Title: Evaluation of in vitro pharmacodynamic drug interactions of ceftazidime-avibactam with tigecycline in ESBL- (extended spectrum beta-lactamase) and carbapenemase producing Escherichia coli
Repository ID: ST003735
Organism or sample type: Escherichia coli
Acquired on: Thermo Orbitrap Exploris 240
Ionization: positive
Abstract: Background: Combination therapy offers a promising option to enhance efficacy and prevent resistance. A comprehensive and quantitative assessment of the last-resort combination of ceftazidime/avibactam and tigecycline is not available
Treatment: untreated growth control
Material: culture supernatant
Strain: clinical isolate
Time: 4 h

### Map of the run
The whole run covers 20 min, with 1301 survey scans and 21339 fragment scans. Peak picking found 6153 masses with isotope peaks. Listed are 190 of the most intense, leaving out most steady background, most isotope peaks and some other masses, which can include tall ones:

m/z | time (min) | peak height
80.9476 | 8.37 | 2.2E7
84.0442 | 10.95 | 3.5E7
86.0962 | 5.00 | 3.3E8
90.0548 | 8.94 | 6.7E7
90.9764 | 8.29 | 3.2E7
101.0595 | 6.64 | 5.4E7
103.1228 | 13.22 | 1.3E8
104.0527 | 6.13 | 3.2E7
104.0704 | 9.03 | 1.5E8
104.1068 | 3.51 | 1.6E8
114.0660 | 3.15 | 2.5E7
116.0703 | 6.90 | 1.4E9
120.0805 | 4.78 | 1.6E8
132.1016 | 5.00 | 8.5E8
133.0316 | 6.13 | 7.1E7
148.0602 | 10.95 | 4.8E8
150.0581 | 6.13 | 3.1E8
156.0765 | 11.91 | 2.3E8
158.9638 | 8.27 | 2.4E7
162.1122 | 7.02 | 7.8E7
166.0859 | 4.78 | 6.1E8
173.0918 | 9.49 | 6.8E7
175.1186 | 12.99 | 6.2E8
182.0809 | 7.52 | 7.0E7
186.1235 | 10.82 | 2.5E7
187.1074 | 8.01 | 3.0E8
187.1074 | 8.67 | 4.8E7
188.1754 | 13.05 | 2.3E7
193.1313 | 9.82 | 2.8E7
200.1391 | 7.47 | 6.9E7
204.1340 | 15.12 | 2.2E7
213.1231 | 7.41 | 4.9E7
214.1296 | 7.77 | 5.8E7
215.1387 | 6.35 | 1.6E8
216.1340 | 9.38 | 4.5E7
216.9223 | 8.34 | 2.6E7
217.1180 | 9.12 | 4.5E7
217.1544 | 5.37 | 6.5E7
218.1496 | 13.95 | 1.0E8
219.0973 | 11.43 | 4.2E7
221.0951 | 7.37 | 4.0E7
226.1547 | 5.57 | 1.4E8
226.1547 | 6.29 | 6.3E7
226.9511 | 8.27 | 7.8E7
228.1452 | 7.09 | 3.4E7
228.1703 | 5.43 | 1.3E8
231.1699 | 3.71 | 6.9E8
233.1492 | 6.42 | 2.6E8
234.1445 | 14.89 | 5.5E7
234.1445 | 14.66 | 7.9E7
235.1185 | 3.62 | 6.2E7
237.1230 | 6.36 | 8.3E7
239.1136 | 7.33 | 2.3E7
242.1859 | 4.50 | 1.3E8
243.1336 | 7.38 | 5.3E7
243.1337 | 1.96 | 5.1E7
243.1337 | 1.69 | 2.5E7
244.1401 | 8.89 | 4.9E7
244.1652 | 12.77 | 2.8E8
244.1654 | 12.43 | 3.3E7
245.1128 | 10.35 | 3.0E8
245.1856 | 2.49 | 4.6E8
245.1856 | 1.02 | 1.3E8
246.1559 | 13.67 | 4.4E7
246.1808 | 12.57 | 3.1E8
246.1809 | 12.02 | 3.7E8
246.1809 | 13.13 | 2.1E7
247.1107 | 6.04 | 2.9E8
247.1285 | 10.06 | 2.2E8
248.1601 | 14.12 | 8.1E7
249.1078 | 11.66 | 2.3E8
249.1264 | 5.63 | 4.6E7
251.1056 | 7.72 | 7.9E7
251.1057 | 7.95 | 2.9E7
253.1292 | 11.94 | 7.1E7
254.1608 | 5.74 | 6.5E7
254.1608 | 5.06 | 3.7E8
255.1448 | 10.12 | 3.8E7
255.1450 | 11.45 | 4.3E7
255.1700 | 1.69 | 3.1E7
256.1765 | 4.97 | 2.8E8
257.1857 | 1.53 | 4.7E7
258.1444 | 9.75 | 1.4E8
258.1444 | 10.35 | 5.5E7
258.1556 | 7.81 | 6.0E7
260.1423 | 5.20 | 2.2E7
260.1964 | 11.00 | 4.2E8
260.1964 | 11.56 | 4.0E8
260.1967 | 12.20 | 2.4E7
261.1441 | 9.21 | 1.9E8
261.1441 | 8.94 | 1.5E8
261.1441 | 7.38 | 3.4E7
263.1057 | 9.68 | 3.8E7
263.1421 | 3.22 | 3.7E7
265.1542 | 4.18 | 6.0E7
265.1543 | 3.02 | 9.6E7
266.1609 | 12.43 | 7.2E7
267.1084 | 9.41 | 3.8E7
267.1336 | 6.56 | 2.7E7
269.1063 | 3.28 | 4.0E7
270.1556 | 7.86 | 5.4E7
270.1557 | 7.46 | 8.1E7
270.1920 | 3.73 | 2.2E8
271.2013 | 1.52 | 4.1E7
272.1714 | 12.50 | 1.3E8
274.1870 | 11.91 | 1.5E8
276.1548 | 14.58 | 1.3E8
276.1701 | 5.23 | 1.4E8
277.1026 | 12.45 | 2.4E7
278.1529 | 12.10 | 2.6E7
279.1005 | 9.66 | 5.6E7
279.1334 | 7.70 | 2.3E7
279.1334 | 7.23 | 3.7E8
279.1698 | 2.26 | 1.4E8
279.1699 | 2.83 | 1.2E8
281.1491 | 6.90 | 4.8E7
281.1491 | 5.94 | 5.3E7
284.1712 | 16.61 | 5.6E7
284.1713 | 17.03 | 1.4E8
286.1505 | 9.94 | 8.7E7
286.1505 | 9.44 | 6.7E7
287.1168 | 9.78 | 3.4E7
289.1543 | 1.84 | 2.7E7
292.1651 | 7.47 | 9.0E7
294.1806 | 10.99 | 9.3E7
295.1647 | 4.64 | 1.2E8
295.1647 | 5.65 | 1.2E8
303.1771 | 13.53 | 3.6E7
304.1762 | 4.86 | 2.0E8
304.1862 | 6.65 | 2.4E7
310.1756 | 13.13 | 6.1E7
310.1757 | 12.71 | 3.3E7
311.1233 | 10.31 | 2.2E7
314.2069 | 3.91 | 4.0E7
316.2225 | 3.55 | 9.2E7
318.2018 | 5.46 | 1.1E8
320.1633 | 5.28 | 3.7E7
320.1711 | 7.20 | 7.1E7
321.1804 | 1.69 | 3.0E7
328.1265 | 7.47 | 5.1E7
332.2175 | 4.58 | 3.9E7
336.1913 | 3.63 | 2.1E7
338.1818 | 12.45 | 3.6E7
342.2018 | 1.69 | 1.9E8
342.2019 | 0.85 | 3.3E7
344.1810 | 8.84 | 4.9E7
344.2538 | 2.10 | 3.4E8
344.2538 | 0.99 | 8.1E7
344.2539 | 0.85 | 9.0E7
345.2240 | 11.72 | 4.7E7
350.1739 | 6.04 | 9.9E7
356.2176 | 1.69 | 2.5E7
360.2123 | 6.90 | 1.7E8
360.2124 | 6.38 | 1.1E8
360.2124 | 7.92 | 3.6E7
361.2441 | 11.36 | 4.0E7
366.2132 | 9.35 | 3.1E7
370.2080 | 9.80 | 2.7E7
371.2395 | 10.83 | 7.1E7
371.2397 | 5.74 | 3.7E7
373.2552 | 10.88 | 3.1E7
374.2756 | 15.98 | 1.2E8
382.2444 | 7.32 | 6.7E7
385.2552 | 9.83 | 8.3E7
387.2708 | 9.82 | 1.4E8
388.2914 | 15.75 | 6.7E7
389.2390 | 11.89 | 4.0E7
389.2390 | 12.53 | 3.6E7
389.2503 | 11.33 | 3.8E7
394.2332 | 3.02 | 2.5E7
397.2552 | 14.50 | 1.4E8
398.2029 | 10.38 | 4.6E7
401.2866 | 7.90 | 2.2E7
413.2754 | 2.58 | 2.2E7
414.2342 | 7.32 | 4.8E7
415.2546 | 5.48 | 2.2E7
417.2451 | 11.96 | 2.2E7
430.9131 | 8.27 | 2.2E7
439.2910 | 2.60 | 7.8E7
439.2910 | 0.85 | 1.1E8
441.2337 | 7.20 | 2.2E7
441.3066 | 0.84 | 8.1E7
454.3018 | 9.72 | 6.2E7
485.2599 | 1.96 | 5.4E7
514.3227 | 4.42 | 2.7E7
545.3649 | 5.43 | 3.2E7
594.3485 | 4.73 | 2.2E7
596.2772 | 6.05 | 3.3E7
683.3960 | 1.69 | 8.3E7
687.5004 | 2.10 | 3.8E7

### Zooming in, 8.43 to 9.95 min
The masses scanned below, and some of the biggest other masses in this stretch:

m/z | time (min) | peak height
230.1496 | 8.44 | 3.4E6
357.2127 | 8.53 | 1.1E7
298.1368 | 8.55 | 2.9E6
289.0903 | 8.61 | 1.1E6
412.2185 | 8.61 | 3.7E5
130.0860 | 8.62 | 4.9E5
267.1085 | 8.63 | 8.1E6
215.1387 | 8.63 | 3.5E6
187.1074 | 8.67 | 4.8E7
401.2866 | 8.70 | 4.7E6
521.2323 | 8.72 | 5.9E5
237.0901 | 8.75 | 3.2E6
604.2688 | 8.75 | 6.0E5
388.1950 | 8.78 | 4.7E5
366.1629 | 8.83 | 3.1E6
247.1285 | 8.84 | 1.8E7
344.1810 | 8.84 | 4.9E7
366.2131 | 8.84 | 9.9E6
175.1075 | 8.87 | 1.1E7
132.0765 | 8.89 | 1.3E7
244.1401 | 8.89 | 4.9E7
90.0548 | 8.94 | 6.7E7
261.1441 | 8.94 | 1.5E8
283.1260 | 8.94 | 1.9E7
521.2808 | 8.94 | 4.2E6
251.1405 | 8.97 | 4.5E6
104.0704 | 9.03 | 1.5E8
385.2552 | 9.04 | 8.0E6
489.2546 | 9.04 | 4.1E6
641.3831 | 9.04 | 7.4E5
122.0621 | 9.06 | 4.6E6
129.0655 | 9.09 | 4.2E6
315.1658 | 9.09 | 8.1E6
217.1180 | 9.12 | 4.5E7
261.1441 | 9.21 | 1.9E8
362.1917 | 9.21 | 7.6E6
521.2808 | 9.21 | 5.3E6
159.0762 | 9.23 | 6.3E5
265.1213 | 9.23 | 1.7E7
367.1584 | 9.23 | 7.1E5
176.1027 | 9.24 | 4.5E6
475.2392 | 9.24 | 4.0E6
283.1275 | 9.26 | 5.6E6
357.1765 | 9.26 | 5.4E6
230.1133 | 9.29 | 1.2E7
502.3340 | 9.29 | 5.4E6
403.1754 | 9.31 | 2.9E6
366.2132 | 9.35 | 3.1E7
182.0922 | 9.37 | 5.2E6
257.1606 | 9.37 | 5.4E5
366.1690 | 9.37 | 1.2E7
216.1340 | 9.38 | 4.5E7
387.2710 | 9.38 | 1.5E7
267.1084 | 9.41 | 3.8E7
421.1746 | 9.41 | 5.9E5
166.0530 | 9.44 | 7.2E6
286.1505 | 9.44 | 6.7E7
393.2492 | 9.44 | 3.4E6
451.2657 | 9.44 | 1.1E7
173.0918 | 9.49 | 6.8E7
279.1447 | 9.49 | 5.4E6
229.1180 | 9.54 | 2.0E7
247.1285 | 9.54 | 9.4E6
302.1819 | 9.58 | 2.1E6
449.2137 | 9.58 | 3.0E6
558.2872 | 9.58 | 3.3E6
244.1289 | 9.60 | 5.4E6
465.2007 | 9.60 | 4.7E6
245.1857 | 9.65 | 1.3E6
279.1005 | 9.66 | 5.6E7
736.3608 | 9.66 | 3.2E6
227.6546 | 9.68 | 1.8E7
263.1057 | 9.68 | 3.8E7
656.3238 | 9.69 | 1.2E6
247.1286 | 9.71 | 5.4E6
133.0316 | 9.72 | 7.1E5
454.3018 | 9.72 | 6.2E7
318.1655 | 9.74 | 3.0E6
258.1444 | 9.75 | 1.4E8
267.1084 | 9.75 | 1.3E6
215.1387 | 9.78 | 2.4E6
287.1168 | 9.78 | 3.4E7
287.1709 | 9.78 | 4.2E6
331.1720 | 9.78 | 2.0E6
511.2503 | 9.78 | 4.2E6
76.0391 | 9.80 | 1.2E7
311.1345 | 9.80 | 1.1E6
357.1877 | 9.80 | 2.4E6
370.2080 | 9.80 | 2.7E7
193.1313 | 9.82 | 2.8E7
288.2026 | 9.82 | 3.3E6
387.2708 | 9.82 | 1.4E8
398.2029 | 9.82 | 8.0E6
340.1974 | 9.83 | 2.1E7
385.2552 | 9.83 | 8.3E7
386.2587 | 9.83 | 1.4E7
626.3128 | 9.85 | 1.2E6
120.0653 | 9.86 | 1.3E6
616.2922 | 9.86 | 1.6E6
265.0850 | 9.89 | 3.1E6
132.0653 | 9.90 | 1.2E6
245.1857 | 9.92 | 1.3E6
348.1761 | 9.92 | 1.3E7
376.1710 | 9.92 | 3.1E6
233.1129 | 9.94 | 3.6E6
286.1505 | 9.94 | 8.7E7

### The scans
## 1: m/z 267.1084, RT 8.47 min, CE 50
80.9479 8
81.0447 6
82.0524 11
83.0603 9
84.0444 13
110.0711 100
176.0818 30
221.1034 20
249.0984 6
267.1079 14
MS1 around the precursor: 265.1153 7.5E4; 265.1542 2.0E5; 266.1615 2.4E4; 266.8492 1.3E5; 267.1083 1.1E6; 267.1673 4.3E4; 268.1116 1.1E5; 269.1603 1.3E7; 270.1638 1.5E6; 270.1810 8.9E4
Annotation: Tentatively O=C1CCC(C(=O)NC(Cc2cnc[nH]2)C(=O)O)N1 or a related isomer (C11H14N4O4, [M+H]+). (p = 0.52). Likely class: Carboxylic acids and derivatives.
Structure candidates for C11H14N4O4 [M+H]+, most likely first:
O=C1CCC(C(=O)NC(Cc2cnc[nH]2)C(=O)O)N1: 36%
none of these: 64%
Peak formulas, by exact mass:
81.0447 = C4H5N2+
83.0603 = C4H7N2+
84.0444 = C4H6NO+
110.0711 = C5H8N3+
176.0818 = C9H10N3O+
221.1034 = C10H13N4O2+
249.0984 = C11H13N4O3+
267.1079 = precursor

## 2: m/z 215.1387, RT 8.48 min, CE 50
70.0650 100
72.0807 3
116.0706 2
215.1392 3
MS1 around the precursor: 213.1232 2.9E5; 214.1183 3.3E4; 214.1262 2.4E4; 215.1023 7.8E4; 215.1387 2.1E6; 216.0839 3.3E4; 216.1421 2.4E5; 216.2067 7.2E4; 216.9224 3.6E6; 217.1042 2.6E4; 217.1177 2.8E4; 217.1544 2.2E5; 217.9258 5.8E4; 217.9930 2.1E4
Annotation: [M+H]+ of C10H18N2O3; probably H-Pro-Val-OH, CC(C)C(NC(=O)C1CCCN1)C(=O)O or a near isomer. (p = 0.78). Likely class: Carboxylic acids and derivatives.
Peak formulas, by exact mass:
70.0650 = C4H8N+
215.1392 = precursor

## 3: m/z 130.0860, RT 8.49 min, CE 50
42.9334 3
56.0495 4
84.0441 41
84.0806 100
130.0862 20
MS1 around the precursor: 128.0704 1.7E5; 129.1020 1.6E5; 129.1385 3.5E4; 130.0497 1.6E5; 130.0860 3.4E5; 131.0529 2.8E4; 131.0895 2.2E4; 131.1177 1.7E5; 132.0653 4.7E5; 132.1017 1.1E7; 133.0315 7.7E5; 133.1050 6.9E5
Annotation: Tentatively Pipecolic acid, O=C(O)C1CCCCN1 (C6H11NO2, [M+H]+). (p = 0.70).
Structure candidates for C6H11NO2 [M+H]+, most likely first:
Pipecolic acid, O=C(O)C1CCCCN1: 70%
none of these: 30%
Peak formulas, by exact mass:
84.0441 = C4H6NO+
84.0806 = C5H10N+
130.0862 = precursor

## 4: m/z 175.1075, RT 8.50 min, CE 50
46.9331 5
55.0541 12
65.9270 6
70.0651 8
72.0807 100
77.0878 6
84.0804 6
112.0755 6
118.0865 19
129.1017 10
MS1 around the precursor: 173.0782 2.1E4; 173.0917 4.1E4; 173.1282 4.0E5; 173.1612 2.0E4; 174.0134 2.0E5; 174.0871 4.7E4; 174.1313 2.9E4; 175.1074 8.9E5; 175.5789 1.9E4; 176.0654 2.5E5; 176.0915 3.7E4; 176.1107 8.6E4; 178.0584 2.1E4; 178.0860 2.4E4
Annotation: Tentatively Gly-Val, CC(C)C(NC(=O)CN)C(=O)O or a related isomer (C7H14N2O3, [M+H]+). (p = 0.57). Likely class: Carboxylic acids and derivatives.
Peak formulas, by exact mass:
55.0541 = C4H7+
70.0651 = C4H8N+
72.0807 = C4H10N+
84.0804 = C5H10N+
112.0755 = C6H10NO+
118.0865 = C5H12NO2+
129.1017 = C6H13N2O+

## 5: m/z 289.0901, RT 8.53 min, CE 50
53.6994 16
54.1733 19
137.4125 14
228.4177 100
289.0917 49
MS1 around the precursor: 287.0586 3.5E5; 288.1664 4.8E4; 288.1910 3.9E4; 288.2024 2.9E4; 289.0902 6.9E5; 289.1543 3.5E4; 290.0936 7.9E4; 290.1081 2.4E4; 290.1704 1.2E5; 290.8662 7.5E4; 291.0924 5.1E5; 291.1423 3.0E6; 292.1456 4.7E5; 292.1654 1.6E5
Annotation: Elutes with scan 1, and the two masses fit one molecule, C11H14N4O4, as [M+H]+ there and [M+Na]+ here. That would make the ion C11H14N4NaO4+.

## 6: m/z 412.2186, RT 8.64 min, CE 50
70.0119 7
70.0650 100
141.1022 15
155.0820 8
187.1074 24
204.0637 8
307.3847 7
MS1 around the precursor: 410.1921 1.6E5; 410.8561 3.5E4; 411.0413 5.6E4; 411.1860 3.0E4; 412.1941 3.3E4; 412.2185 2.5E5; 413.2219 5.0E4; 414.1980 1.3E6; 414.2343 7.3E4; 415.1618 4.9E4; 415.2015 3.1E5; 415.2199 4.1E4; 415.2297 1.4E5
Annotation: C18H30N5O6+; most likely C18H29N5O6 as [M+H]+. No structure assigned. (p = 0.98). Likely class: Polypeptides.
Structure candidates for C18H29N5O6 [M+H]+, most likely first:
CC(NC(=O)C1CCCN1C(=O)CNC(=O)C(C)NC(=O)C1CCCN1)C(=O)O (in silico): 13%
CC(N)C(=O)N1CCCC1C(=O)NCC(=O)N1CCCC1C(=O)NC(C)C(=O)O (in silico): 3%
none of these: 84%
Peak formulas, by exact mass:
70.0650 = C4H8N+
141.1022 = C7H13N2O+
155.0820 = C7H11N2O2+
187.1074 = C8H15N2O3+

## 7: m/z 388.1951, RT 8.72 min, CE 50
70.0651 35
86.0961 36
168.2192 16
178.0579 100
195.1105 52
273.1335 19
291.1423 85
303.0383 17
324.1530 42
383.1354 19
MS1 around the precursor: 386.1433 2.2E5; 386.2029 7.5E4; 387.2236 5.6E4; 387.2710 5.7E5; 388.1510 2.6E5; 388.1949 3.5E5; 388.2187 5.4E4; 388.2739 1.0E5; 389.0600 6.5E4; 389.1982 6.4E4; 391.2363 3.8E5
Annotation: C17H27N5NaO4+; most likely C17H27N5O4 as [M+Na]+. No structure assigned. (p = 0.95).
Structure candidates for C17H27N5O4 [M+Na]+, most likely first:
CCC(C)C(N)C(=O)NC(Cc1cnc[nH]1)C(=O)N1CCCC1C(=O)O: 16%
CC(C)CC(N)C(=O)NC(Cc1cnc[nH]1)C(=O)N1CCCC1C(=O)O: 6%
none of these: 78%
Peak formulas, by exact mass:
70.0651 = C4H8N+
86.0961 = C5H12N+
195.1105 = C8H16N2NaO2+
291.1423 = C12H20N4NaO3+

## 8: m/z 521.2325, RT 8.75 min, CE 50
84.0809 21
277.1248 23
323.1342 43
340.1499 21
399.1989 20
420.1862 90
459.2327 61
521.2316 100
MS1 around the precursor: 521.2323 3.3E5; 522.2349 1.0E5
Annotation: C21H34N6NaO8+; most likely C21H34N6O8 as [M+Na]+. No structure assigned. (p = 0.91). Likely class: Polypeptides. This ion alone may not settle the call.
Peak formulas, by exact mass:
84.0809 = C5H10N+
323.1342 = C14H19N4O5+
340.1499 = C15H22N3O6+
459.2327 = C20H32N6NaO5+
521.2316 = precursor

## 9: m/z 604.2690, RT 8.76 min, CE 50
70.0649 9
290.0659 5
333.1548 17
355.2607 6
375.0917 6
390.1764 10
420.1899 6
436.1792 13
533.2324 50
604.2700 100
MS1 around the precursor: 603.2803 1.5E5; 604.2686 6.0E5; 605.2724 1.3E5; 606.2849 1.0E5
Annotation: C25H39N7NaO9+; most likely C25H39N7O9 as [M+Na]+. No structure assigned. (p = 0.95). Likely class: Polypeptides.
Peak formulas, by exact mass:
70.0649 = C4H8N+
533.2324 = C22H34N6NaO8+
604.2700 = precursor

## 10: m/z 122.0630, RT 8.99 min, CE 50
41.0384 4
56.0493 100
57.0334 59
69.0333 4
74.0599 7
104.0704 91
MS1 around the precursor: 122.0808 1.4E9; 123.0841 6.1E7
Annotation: Ion formula probably C4H12NOS+. This ion alone may not settle the call. (p = 0.79) The spectrum may be mixed.
Peak formulas, by exact mass:
56.0493 = C3H6N+
57.0334 = C3H5O+
74.0599 = C3H8NO+

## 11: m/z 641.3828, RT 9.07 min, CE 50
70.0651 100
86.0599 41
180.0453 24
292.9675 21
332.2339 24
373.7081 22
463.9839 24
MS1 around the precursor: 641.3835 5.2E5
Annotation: By mass alone: 86.0599 C4H8NO+, 70.0651 C4H8N+.

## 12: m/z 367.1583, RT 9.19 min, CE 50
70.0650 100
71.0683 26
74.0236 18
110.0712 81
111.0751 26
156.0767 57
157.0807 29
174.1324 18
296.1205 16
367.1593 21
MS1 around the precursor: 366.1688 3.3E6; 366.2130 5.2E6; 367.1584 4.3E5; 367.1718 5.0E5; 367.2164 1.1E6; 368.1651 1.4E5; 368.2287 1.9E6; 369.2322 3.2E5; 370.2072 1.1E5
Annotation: C14H24N4NaO6+; most likely C14H24N4O6 as [M+Na]+. No structure assigned. (p = 0.93). Likely class: Polypeptides. This ion alone may not settle the call.
Peak formulas, by exact mass:
70.0650 = C4H8N+
74.0236 = C2H4NO2+
110.0712 = C5H8N3+
156.0767 = C6H10N3O2+
296.1205 = C11H19N3NaO5+
367.1593 = precursor

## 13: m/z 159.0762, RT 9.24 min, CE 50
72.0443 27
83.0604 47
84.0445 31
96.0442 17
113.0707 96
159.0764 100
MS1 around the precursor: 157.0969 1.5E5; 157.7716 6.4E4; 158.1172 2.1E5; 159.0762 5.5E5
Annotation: Neutral formula C6H10N2O3 ([M+H]+); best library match 5-hydroxyectoine, SMILES CC1=NC(C(=O)O)C(O)CN1. Compound class: Carboxylic acids and derivatives.
Peak formulas, by exact mass:
72.0443 = C3H6NO+
83.0604 = C4H7N2+
84.0445 = C4H6NO+
96.0442 = C5H6NO+
113.0707 = C5H9N2O+
159.0764 = precursor

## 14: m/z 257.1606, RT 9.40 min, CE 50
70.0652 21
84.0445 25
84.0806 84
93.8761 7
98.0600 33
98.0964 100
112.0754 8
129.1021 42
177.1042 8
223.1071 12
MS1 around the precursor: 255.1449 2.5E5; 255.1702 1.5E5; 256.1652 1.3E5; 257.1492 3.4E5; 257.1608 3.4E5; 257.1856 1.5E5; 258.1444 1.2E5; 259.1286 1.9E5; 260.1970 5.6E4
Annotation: Ion formula probably C11H21N4O3+. (p = 0.58) The spectrum may be mixed.
Peak formulas, by exact mass:
70.0652 = C4H8N+
84.0445 = C4H6NO+
84.0806 = C5H10N+
98.0600 = C5H8NO+
98.0964 = C6H12N+
112.0754 = C6H10NO+
129.1021 = C6H13N2O+

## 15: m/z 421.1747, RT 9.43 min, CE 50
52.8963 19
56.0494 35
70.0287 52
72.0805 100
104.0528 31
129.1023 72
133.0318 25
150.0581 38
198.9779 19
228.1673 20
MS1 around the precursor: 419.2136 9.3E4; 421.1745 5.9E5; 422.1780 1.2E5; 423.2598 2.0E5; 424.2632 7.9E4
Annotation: C16H29N4O7S+; most likely C16H28N4O7S as [M+H]+. No structure assigned. (p = 0.97).
Structure candidates for C16H28N4O7S [M+H]+, most likely first:
CSCCC(NC(=O)C(CC(=O)O)NC(=O)C(NC(=O)CN)C(C)C)C(=O)O (in silico): 10%
none of these: 90%
Peak formulas, by exact mass:
56.0494 = C3H6N+
70.0287 = C3H4NO+
72.0805 = C4H10N+
104.0528 = C4H10NS+
129.1023 = C6H13N2O+
133.0318 = C5H9O2S+
150.0581 = C5H12NO2S+

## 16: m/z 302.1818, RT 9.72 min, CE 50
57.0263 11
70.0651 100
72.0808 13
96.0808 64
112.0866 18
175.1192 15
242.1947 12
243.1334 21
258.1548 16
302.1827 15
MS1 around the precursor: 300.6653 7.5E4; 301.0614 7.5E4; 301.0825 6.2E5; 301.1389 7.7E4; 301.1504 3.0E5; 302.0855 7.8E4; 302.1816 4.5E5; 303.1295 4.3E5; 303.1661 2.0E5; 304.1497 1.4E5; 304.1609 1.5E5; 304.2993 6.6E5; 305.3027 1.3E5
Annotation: Ion formula probably C12H24N5O4+. (p = 0.80).
Peak formulas, by exact mass:
70.0651 = C4H8N+
72.0808 = C4H10N+
96.0808 = C6H10N+
112.0866 = C5H10N3+
175.1192 = C6H15N4O2+
243.1334 = C11H19N2O4+
258.1548 = C10H20N5O3+
302.1827 = precursor

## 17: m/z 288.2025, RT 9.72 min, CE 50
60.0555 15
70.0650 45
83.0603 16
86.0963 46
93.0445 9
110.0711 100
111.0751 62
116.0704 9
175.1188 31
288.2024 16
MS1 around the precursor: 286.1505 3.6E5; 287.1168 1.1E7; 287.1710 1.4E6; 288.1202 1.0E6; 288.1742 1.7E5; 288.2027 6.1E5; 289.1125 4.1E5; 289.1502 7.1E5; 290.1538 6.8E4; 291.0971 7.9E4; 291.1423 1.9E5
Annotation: Tentatively isoleucylarginine, CCC(C)C(N)C(=O)NC(CCCN=C(N)N)C(=O)O or a related isomer (C12H25N5O3, [M+H]+). (p = 0.54) Likely class: Carboxylic acids and derivatives. The spectrum may be mixed.
Peak formulas, by exact mass:
70.0650 = C4H8N+
83.0603 = C4H7N2+
86.0963 = C5H12N+
93.0445 = C5H5N2+
110.0711 = C5H8N3+
116.0704 = C5H10NO2+
175.1188 = C6H15N4O2+
288.2024 = precursor

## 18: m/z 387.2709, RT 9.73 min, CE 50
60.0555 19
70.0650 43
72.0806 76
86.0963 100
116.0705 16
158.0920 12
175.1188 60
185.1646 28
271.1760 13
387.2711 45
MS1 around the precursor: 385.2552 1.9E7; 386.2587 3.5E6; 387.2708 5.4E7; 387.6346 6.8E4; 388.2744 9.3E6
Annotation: Tentatively VIR, CCC(C)C(NC(=O)C(N)C(C)C)C(=O)NC(CCCN=C(N)N)C(=O)O or a related isomer (C17H34N6O4, [M+H]+). (p = 0.52). Likely class: Polypeptides.
Structure candidates for C17H34N6O4 [M+H]+, most likely first:
VIR, CCC(C)C(NC(=O)C(N)C(C)C)C(=O)NC(CCCN=C(N)N)C(=O)O: 18%
valylleucylarginine, CC(C)CC(NC(=O)C(N)C(C)C)C(=O)NC(CCCN=C(N)N)C(=O)O: 10%
none of these: 72%
Peak formulas, by exact mass:
70.0650 = C4H8N+
72.0806 = C4H10N+
86.0963 = C5H12N+
116.0705 = C5H10NO2+
158.0920 = C6H12N3O2+
175.1188 = C6H15N4O2+
185.1646 = C10H21N2O+
271.1760 = C12H23N4O3+
387.2711 = precursor

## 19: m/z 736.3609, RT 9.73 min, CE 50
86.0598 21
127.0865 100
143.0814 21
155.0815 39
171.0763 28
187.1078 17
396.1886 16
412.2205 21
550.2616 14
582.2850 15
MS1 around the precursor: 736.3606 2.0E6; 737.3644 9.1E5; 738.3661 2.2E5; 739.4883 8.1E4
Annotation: C32H50N9O11+; most likely C32H49N9O11 as [M+H]+. No structure assigned. (p = 0.79).
Structure candidates for C32H49N9O11 [M+H]+, most likely first:
CC(NC(=O)C1CCCN1C(=O)CNC(=O)C(C)NC(=O)C1CCCN1C(=O)CNC(=O)C1CC(O)CN1C(=O)C1CCCN1C(=O)CN)C(=O)O (in silico): 16%
none of these: 84%
Peak formulas, by exact mass:
86.0598 = C4H8NO+
127.0865 = C6H11N2O+
143.0814 = C6H11N2O2+
155.0815 = C7H11N2O2+
171.0763 = C7H11N2O3+
187.1078 = C8H15N2O3+
396.1886 = C18H22N9O2+
412.2205 = C19H26N9O2+
550.2616 = C24H36N7O8+
582.2850 = C20H40N9O11+

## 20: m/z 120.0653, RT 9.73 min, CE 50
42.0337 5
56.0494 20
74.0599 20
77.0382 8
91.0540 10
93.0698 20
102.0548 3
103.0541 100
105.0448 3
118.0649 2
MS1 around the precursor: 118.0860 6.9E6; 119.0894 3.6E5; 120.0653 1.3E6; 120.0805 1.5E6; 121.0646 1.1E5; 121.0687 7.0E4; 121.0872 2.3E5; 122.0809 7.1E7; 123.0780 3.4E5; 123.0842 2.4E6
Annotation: Ion formula C4H10NO3+; adduct and structure open. The spectrum may be mixed.

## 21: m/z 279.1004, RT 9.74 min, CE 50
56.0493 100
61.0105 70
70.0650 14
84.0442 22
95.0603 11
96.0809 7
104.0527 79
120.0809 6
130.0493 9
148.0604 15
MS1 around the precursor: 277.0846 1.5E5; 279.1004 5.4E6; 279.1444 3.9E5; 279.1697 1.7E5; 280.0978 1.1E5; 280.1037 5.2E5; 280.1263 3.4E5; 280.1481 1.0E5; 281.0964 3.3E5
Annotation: Tentatively Met-Glu, CSCCC(N)C(=O)NC(CCC(=O)O)C(=O)O or a related isomer (C10H18N2O5S, [M+H]+). (p = 0.61).
Peak formulas, by exact mass:
56.0493 = C3H6N+
61.0105 = C2H5S+
70.0650 = C4H8N+
84.0442 = C4H6NO+
95.0603 = C5H7N2+
96.0809 = C6H10N+
104.0527 = C4H10NS+
120.0809 = C8H10N+
130.0493 = C5H8NO3+
148.0604 = C5H10NO4+

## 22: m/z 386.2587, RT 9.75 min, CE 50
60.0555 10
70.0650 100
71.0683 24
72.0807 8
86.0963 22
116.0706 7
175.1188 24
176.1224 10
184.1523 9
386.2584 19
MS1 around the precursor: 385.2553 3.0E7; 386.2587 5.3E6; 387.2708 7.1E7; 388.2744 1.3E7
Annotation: C17H33N6O4+; most likely C17H32N6O4 as [M+H]+. No structure assigned. (p = 0.93) Likely class: Polypeptides. What was isolated is the M+1 isotope of that ion.

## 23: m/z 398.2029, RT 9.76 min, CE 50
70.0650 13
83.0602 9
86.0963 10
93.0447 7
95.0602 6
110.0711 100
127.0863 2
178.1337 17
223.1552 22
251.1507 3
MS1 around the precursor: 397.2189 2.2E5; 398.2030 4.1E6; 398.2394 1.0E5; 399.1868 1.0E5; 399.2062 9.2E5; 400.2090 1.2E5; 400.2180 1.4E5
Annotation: Tentatively CCC(C)C(NC(=O)C(N)Cc1cnc[nH]1)C(=O)NC(CCC(=O)O)C(=O)O or a related isomer (C17H27N5O6, [M+H]+). (p = 0.52). Likely class: Polypeptides.
Structure candidates for C17H27N5O6 [M+H]+, most likely first:
CCC(C)C(NC(=O)C(N)Cc1cnc[nH]1)C(=O)NC(CCC(=O)O)C(=O)O: 40%
CC(C)CC(NC(=O)C(N)Cc1cnc[nH]1)C(=O)NC(CCC(=O)O)C(=O)O: 8%
none of these: 52%
Peak formulas, by exact mass:
70.0650 = C4H8N+
83.0602 = C4H7N2+
86.0963 = C5H12N+
93.0447 = C5H5N2+
95.0602 = C5H7N2+
110.0711 = C5H8N3+
178.1337 = C10H16N3+
223.1552 = C11H19N4O+

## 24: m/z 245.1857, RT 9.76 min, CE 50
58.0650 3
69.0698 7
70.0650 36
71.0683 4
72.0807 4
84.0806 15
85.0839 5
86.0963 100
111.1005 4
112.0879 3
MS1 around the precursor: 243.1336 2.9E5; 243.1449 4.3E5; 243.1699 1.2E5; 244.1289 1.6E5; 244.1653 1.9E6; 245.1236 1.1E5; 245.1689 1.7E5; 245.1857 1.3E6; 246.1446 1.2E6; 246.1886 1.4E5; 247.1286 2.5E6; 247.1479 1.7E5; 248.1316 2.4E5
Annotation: Tentatively H-Leu-Ile-OH, CCC(C)C(NC(=O)C(N)CC(C)C)C(=O)O or a related isomer (C12H24N2O3, [M+H]+). (p = 0.56).
Peak formulas, by exact mass:
69.0698 = C5H9+
70.0650 = C4H8N+
72.0807 = C4H10N+
84.0806 = C5H10N+
86.0963 = C5H12N+

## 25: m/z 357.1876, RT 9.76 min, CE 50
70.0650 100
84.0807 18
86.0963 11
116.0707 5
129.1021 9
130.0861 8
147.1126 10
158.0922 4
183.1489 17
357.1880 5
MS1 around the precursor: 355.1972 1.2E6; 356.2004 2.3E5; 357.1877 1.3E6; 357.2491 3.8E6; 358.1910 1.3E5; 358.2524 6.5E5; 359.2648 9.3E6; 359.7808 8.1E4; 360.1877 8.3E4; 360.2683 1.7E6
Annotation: Ion formula probably C14H25N6O5+. (p = 0.69) The spectrum may be mixed.
Structure candidates for C14H24N6O5 [M+H]+, most likely first:
PyroGlu-Ala-Arg, CC(NC(=O)C1CCC(=O)N1)C(=O)NC(CCCN=C(N)N)C(=O)O: 25%
none of these: 75%
Peak formulas, by exact mass:
70.0650 = C4H8N+
84.0807 = C5H10N+
86.0963 = C5H12N+
116.0707 = C5H10NO2+
129.1021 = C6H13N2O+
130.0861 = C6H12NO2+
147.1126 = C6H15N2O2+
158.0922 = C6H12N3O2+
183.1489 = C10H19N2O+
357.1880 = precursor

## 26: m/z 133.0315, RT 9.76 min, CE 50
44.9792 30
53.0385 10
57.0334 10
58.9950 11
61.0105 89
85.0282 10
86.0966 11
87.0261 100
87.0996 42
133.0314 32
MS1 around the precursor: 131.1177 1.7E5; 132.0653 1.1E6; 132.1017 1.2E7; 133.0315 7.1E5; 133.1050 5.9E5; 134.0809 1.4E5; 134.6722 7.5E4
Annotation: Losses from the precursor: CH2O2 to 87.0261. By mass alone: 85.0282 C4H5O2+, 57.0334 C3H5O+, 53.0385 C4H5+.

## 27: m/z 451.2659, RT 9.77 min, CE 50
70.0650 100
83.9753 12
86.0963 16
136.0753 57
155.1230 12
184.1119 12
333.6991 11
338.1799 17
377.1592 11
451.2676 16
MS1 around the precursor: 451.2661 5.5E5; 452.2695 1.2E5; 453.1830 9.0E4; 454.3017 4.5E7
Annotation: Tentatively Arg-Tyr-Ile, CCC(C)C(NC(=O)C(Cc1ccc(O)cc1)NC(=O)C(N)CCCN=C(N)N)C(=O)O or a related isomer (C21H34N6O5, [M+H]+). (p = 0.52). Likely class: Polypeptides.
Peak formulas, by exact mass:
70.0650 = C4H8N+
86.0963 = C5H12N+
136.0753 = C8H10NO+
184.1119 = C13H14N+
451.2676 = precursor

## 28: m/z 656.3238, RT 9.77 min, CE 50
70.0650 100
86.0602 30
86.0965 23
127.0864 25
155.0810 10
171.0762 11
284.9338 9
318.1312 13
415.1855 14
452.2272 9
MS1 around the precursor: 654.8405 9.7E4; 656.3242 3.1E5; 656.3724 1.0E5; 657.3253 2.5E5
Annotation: By mass alone: 171.0762 C7H11N2O3+, 155.0810 C7H11N2O2+, 127.0864 C6H11N2O+, 86.0965 C5H12N+, 86.0602 C4H8NO+, 70.0650 C4H8N+.

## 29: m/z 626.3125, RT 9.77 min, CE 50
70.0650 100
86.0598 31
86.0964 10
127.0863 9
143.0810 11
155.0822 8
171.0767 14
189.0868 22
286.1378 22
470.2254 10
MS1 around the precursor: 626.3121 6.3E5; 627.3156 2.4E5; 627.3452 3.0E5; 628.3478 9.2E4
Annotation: C27H44N7O10+; most likely C27H43N7O10 as [M+H]+. No structure assigned. (p = 0.85). Likely class: Polypeptides.
Peak formulas, by exact mass:
70.0650 = C4H8N+
86.0598 = C4H8NO+
86.0964 = C5H12N+
127.0863 = C6H11N2O+
143.0810 = C6H11N2O2+
155.0822 = C7H11N2O2+
171.0767 = C7H11N2O3+
189.0868 = C7H13N2O4+
286.1378 = C10H18N6O4+•

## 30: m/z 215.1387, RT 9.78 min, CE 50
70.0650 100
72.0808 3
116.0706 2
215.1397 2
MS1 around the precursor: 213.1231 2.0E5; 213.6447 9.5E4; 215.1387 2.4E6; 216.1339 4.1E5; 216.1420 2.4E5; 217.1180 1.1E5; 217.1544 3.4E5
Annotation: Tentatively H-Pro-Val-OH, CC(C)C(NC(=O)C1CCCN1)C(=O)O or a related isomer (C10H18N2O3, [M+H]+). (p = 0.55). Likely class: Carboxylic acids and derivatives.
Structure candidates for C10H18N2O3 [M+H]+, most likely first:
H-Pro-Val-OH, CC(C)C(NC(=O)C1CCCN1)C(=O)O: 39%
none of these: 61%
Peak formulas, by exact mass:
70.0650 = C4H8N+
215.1397 = precursor

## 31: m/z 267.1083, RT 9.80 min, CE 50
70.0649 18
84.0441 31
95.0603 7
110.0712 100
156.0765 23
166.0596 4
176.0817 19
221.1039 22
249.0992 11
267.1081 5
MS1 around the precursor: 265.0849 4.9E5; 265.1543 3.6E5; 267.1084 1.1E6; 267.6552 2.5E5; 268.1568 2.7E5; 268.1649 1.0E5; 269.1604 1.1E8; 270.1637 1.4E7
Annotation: Tentatively O=C1CCC(C(=O)NC(Cc2cnc[nH]2)C(=O)O)N1 or a related isomer (C11H14N4O4, [M+H]+). (p = 0.52). Likely class: Carboxylic acids and derivatives.
Structure candidates for C11H14N4O4 [M+H]+, most likely first:
O=C1CCC(C(=O)NC(Cc2cnc[nH]2)C(=O)O)N1: 37%
none of these: 63%
Peak formulas, by exact mass:
70.0649 = C4H8N+
84.0441 = C4H6NO+
95.0603 = C5H7N2+
110.0712 = C5H8N3+
156.0765 = C6H10N3O2+
176.0817 = C9H10N3O+
221.1039 = C10H13N4O2+
267.1081 = precursor

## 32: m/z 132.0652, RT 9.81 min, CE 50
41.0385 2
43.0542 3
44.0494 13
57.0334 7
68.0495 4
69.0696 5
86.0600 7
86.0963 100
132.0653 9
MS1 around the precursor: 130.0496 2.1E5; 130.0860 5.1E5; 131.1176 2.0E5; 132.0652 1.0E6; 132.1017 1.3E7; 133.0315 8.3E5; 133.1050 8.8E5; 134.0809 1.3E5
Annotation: Ion formula C5H10NO3+; adduct and structure open. Some main peaks are unassigned, so the spectrum may be mixed. The spectrum may be mixed.

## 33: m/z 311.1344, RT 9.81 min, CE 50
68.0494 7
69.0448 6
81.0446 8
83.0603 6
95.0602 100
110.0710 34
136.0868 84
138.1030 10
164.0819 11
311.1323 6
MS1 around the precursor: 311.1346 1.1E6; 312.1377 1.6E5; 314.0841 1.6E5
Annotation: Ion formula probably C13H19N4O5+. (p = 0.85).
Peak formulas, by exact mass:
68.0494 = C4H6N+
69.0448 = C3H5N2+
81.0446 = C4H5N2+
83.0603 = C4H7N2+
95.0602 = C5H7N2+
110.0710 = C5H8N3+
136.0868 = C7H10N3+
138.1030 = C7H12N3+
164.0819 = C8H10N3O+
311.1323 = precursor

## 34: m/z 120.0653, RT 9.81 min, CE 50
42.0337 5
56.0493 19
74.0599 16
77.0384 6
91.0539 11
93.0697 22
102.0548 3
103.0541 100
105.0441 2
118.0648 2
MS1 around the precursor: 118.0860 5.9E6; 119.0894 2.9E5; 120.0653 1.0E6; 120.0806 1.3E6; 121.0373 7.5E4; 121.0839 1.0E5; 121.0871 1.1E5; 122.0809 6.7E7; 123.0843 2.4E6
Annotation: Ion formula C4H10NO3+; adduct and structure open. The spectrum may be mixed.

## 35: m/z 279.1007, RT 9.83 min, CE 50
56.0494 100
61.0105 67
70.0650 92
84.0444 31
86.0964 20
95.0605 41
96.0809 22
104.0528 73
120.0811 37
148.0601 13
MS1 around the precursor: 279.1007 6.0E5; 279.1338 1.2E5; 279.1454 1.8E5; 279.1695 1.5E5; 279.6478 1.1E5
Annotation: Tentatively Met-Glu, CSCCC(N)C(=O)NC(CCC(=O)O)C(=O)O or a related isomer (C10H18N2O5S, [M+H]+). (p = 0.52). Likely class: Carboxylic acids and derivatives.
Peak formulas, by exact mass:
56.0494 = C3H6N+
61.0105 = C2H5S+
70.0650 = C4H8N+
84.0444 = C4H6NO+
86.0964 = C5H12N+
95.0605 = C5H7N2+
96.0809 = C6H10N+
104.0528 = C4H10NS+
120.0811 = C8H10N+
148.0601 = C5H10NO4+

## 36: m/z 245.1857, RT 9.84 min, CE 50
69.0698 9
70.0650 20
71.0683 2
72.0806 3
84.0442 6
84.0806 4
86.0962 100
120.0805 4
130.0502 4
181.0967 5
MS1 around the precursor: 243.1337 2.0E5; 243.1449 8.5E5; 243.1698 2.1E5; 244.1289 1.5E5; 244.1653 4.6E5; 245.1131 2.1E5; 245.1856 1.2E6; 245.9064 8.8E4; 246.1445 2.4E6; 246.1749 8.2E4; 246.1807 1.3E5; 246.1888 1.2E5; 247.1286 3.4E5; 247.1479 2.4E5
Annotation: Tentatively H-Leu-Ile-OH, CCC(C)C(NC(=O)C(N)CC(C)C)C(=O)O or a related isomer (C12H24N2O3, [M+H]+). (p = 0.57). Likely class: Carboxylic acids and derivatives.
Peak formulas, by exact mass:
69.0698 = C5H9+
70.0650 = C4H8N+
84.0442 = C4H6NO+
86.0962 = C5H12N+
130.0502 = C5H8NO3+

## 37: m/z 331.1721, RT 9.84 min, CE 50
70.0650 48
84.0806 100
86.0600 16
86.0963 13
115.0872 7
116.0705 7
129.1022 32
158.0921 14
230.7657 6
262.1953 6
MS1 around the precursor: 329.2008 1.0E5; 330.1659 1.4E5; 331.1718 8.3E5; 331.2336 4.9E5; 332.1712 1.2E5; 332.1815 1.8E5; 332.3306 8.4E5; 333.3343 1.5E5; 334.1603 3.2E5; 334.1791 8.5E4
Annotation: C12H23N6O5+; most likely C12H22N6O5 as [M+H]+. No structure assigned. This scan alone may not settle the call. (p = 0.90).
Peak formulas, by exact mass:
70.0650 = C4H8N+
84.0806 = C5H10N+
86.0600 = C4H8NO+
86.0963 = C5H12N+
115.0872 = C5H11N2O+
116.0705 = C5H10NO2+
129.1022 = C6H13N2O+
158.0921 = C6H12N3O2+

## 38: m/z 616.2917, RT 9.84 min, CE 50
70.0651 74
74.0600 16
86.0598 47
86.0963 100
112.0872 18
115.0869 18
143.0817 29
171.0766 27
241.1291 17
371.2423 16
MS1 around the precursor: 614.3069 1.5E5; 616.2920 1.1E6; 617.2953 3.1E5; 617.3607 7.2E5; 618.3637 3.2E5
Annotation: C25H42N7O11+; most likely C25H41N7O11 as [M+H]+. No structure assigned. This scan alone may not settle the call. (p = 0.90).
Peak formulas, by exact mass:
70.0651 = C4H8N+
74.0600 = C3H8NO+
86.0598 = C4H8NO+
86.0963 = C5H12N+
112.0872 = C5H10N3+
115.0869 = C5H11N2O+
143.0817 = C6H11N2O2+
171.0766 = C7H11N2O3+
241.1291 = C10H17N4O3+
371.2423 = C20H35O6+

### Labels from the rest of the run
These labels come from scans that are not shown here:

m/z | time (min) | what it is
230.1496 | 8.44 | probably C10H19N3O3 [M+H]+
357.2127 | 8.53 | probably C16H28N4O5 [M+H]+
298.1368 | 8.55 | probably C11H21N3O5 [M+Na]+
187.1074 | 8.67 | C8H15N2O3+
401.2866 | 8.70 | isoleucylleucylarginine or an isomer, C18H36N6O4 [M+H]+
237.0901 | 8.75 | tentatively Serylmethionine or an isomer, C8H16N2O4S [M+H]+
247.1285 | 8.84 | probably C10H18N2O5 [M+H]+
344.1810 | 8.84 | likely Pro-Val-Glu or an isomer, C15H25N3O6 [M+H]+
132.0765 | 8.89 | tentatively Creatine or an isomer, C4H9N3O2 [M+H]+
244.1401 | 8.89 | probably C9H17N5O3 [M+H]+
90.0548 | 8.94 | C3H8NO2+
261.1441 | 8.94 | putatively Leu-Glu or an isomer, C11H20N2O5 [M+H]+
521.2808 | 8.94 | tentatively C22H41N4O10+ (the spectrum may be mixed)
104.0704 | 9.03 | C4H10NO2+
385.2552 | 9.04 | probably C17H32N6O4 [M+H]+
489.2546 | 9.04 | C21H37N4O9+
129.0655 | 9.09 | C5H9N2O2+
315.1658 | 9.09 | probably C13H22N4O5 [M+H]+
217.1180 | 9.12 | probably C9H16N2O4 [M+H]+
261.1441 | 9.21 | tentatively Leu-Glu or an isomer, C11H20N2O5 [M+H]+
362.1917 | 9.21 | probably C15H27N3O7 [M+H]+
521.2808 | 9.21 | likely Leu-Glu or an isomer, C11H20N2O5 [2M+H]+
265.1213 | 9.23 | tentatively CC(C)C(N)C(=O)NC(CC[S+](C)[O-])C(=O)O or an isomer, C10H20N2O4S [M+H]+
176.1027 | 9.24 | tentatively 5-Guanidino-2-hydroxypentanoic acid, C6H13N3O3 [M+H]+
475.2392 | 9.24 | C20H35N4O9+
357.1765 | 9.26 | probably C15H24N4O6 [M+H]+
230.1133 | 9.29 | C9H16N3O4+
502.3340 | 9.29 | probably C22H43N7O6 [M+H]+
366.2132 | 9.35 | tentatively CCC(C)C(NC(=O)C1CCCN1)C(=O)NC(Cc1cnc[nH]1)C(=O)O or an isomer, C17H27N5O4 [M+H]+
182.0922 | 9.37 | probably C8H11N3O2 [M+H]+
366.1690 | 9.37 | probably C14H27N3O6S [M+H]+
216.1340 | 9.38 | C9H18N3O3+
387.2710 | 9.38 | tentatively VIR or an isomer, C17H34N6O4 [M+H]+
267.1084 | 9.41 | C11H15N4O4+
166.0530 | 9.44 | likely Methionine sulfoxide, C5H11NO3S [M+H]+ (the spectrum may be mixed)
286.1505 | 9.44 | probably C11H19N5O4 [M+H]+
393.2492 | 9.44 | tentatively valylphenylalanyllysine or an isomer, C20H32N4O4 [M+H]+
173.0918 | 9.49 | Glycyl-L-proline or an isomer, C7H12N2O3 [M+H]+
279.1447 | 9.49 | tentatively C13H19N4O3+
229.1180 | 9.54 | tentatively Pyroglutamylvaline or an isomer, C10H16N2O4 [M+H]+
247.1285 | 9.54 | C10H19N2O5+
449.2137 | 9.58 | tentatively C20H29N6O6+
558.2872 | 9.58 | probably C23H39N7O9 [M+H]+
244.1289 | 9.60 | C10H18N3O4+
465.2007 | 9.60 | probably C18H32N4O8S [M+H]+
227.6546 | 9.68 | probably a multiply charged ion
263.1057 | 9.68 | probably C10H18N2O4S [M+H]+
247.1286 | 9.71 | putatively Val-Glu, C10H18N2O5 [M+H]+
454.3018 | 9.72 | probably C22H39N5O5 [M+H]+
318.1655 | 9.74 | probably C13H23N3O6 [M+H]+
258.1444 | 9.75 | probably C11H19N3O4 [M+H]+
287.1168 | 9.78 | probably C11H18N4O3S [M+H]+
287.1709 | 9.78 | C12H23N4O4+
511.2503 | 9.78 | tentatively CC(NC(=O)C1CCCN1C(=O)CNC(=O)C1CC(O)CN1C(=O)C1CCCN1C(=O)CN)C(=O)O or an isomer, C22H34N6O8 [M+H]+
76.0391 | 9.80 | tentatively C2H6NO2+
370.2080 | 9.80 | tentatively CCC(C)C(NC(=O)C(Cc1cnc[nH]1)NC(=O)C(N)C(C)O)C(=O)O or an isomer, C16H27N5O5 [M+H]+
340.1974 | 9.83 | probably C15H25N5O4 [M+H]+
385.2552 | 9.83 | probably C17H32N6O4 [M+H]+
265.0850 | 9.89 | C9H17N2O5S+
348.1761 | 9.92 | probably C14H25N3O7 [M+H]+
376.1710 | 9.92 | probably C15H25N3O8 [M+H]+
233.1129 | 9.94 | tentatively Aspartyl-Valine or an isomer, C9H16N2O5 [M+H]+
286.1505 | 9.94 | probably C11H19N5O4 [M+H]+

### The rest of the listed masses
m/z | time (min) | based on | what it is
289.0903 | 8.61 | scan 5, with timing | probably [M+Na]+ of the molecule that gives 267.1085 (tentatively O=C1CCC(C(=O)NC(Cc2cnc[nH]2)C(=O)O)N1 or an isomer)
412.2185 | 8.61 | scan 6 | probably C18H29N5O6 [M+H]+
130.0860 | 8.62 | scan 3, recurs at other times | tentatively Pipecolic acid, C6H11NO2 [M+H]+ (perhaps background, or a peak's tail)
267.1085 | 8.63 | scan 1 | tentatively O=C1CCC(C(=O)NC(Cc2cnc[nH]2)C(=O)O)N1 or an isomer, C11H14N4O4 [M+H]+
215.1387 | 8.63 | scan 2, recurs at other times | likely H-Pro-Val-OH or an isomer, C10H18N2O3 [M+H]+ (perhaps background, or a peak's tail)
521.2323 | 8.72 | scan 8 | probably C21H34N6O8 [M+Na]+
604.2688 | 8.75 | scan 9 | probably C25H39N7O9 [M+Na]+
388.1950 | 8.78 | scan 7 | probably C17H27N5O4 [M+Na]+
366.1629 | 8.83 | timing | probably [M+Na]+ of the molecule that gives 344.1810 (likely Pro-Val-Glu or an isomer)
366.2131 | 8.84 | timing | probably [M+H]+ of the molecule that gives 388.1950 (C17H27N5O4)
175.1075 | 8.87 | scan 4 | tentatively Gly-Val or an isomer, C7H14N2O3 [M+H]+
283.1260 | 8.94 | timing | probably [M+Na]+ of the molecule that gives 261.1441 (putatively Leu-Glu or an isomer)
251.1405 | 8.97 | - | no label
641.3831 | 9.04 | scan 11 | no label
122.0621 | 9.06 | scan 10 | tentatively C4H12NOS+ (the spectrum may be mixed)
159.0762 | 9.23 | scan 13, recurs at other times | putatively 5-hydroxyectoine, C6H10N2O3 [M+H]+ (perhaps background, or a peak's tail)
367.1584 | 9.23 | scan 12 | probably C14H24N4O6 [M+Na]+
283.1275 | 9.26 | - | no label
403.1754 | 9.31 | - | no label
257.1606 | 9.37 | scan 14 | tentatively C11H21N4O3+ (the spectrum may be mixed)
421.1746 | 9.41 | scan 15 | probably C16H28N4O7S [M+H]+
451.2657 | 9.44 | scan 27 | tentatively Arg-Tyr-Ile or an isomer, C21H34N6O5 [M+H]+
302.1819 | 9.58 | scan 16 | tentatively C12H24N5O4+
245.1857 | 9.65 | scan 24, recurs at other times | tentatively H-Leu-Ile-OH or an isomer, C12H24N2O3 [M+H]+ (perhaps background, or a peak's tail)
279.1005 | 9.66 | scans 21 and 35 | tentatively Met-Glu or an isomer, C10H18N2O5S [M+H]+
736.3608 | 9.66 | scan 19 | probably C32H49N9O11 [M+H]+
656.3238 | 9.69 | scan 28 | no label
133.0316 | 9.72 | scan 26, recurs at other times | no label (perhaps background, or a peak's tail)
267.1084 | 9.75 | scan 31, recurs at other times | tentatively O=C1CCC(C(=O)NC(Cc2cnc[nH]2)C(=O)O)N1 or an isomer, C11H14N4O4 [M+H]+ (perhaps background, or a peak's tail)
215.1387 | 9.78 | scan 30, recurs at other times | tentatively H-Pro-Val-OH or an isomer, C10H18N2O3 [M+H]+ (perhaps background, or a peak's tail)
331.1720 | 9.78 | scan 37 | probably C12H22N6O5 [M+H]+
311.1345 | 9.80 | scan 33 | tentatively C13H19N4O5+
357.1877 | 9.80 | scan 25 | tentatively C14H25N6O5+ (the spectrum may be mixed)
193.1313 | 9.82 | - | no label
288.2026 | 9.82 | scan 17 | tentatively isoleucylarginine or an isomer, C12H25N5O3 [M+H]+ (the spectrum may be mixed)
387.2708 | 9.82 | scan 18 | tentatively VIR or an isomer, C17H34N6O4 [M+H]+
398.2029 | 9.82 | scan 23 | tentatively CCC(C)C(NC(=O)C(N)Cc1cnc[nH]1)C(=O)NC(CCC(=O)O)C(=O)O or an isomer, C17H27N5O6 [M+H]+
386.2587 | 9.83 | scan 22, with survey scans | probably an isotope peak of 385.2552
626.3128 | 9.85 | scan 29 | probably C27H43N7O10 [M+H]+
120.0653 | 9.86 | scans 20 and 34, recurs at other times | probably C4H10NO3+ (the spectrum may be mixed) (perhaps background, or a peak's tail)
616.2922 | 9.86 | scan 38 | probably C25H41N7O11 [M+H]+
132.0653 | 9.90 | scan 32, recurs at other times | probably C5H10NO3+ (the spectrum may be mixed) (perhaps background, or a peak's tail)
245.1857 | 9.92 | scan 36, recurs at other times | tentatively H-Leu-Ile-OH or an isomer, C12H24N2O3 [M+H]+ (perhaps background, or a peak's tail)

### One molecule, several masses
- At 8.63 min, 2 masses probably come from one molecule, tentatively O=C1CCC(C(=O)NC(Cc2cnc[nH]2)C(=O)O)N1 or an isomer (C11H14N4O4): 267.1085 [M+H]+ and 289.0903 [M+Na]+.
- At 8.78 min, 2 masses probably come from one molecule, C17H27N5O4: 388.1950 [M+Na]+ and 366.2131 [M+H]+.
- At 8.84 min, 2 masses probably come from one molecule, likely Pro-Val-Glu or an isomer (C15H25N3O6): 344.1810 [M+H]+ and 366.1629 [M+Na]+.
- At 8.94 min, 2 masses probably come from one molecule, putatively Leu-Glu or an isomer (C11H20N2O5): 261.1441 [M+H]+ and 283.1260 [M+Na]+.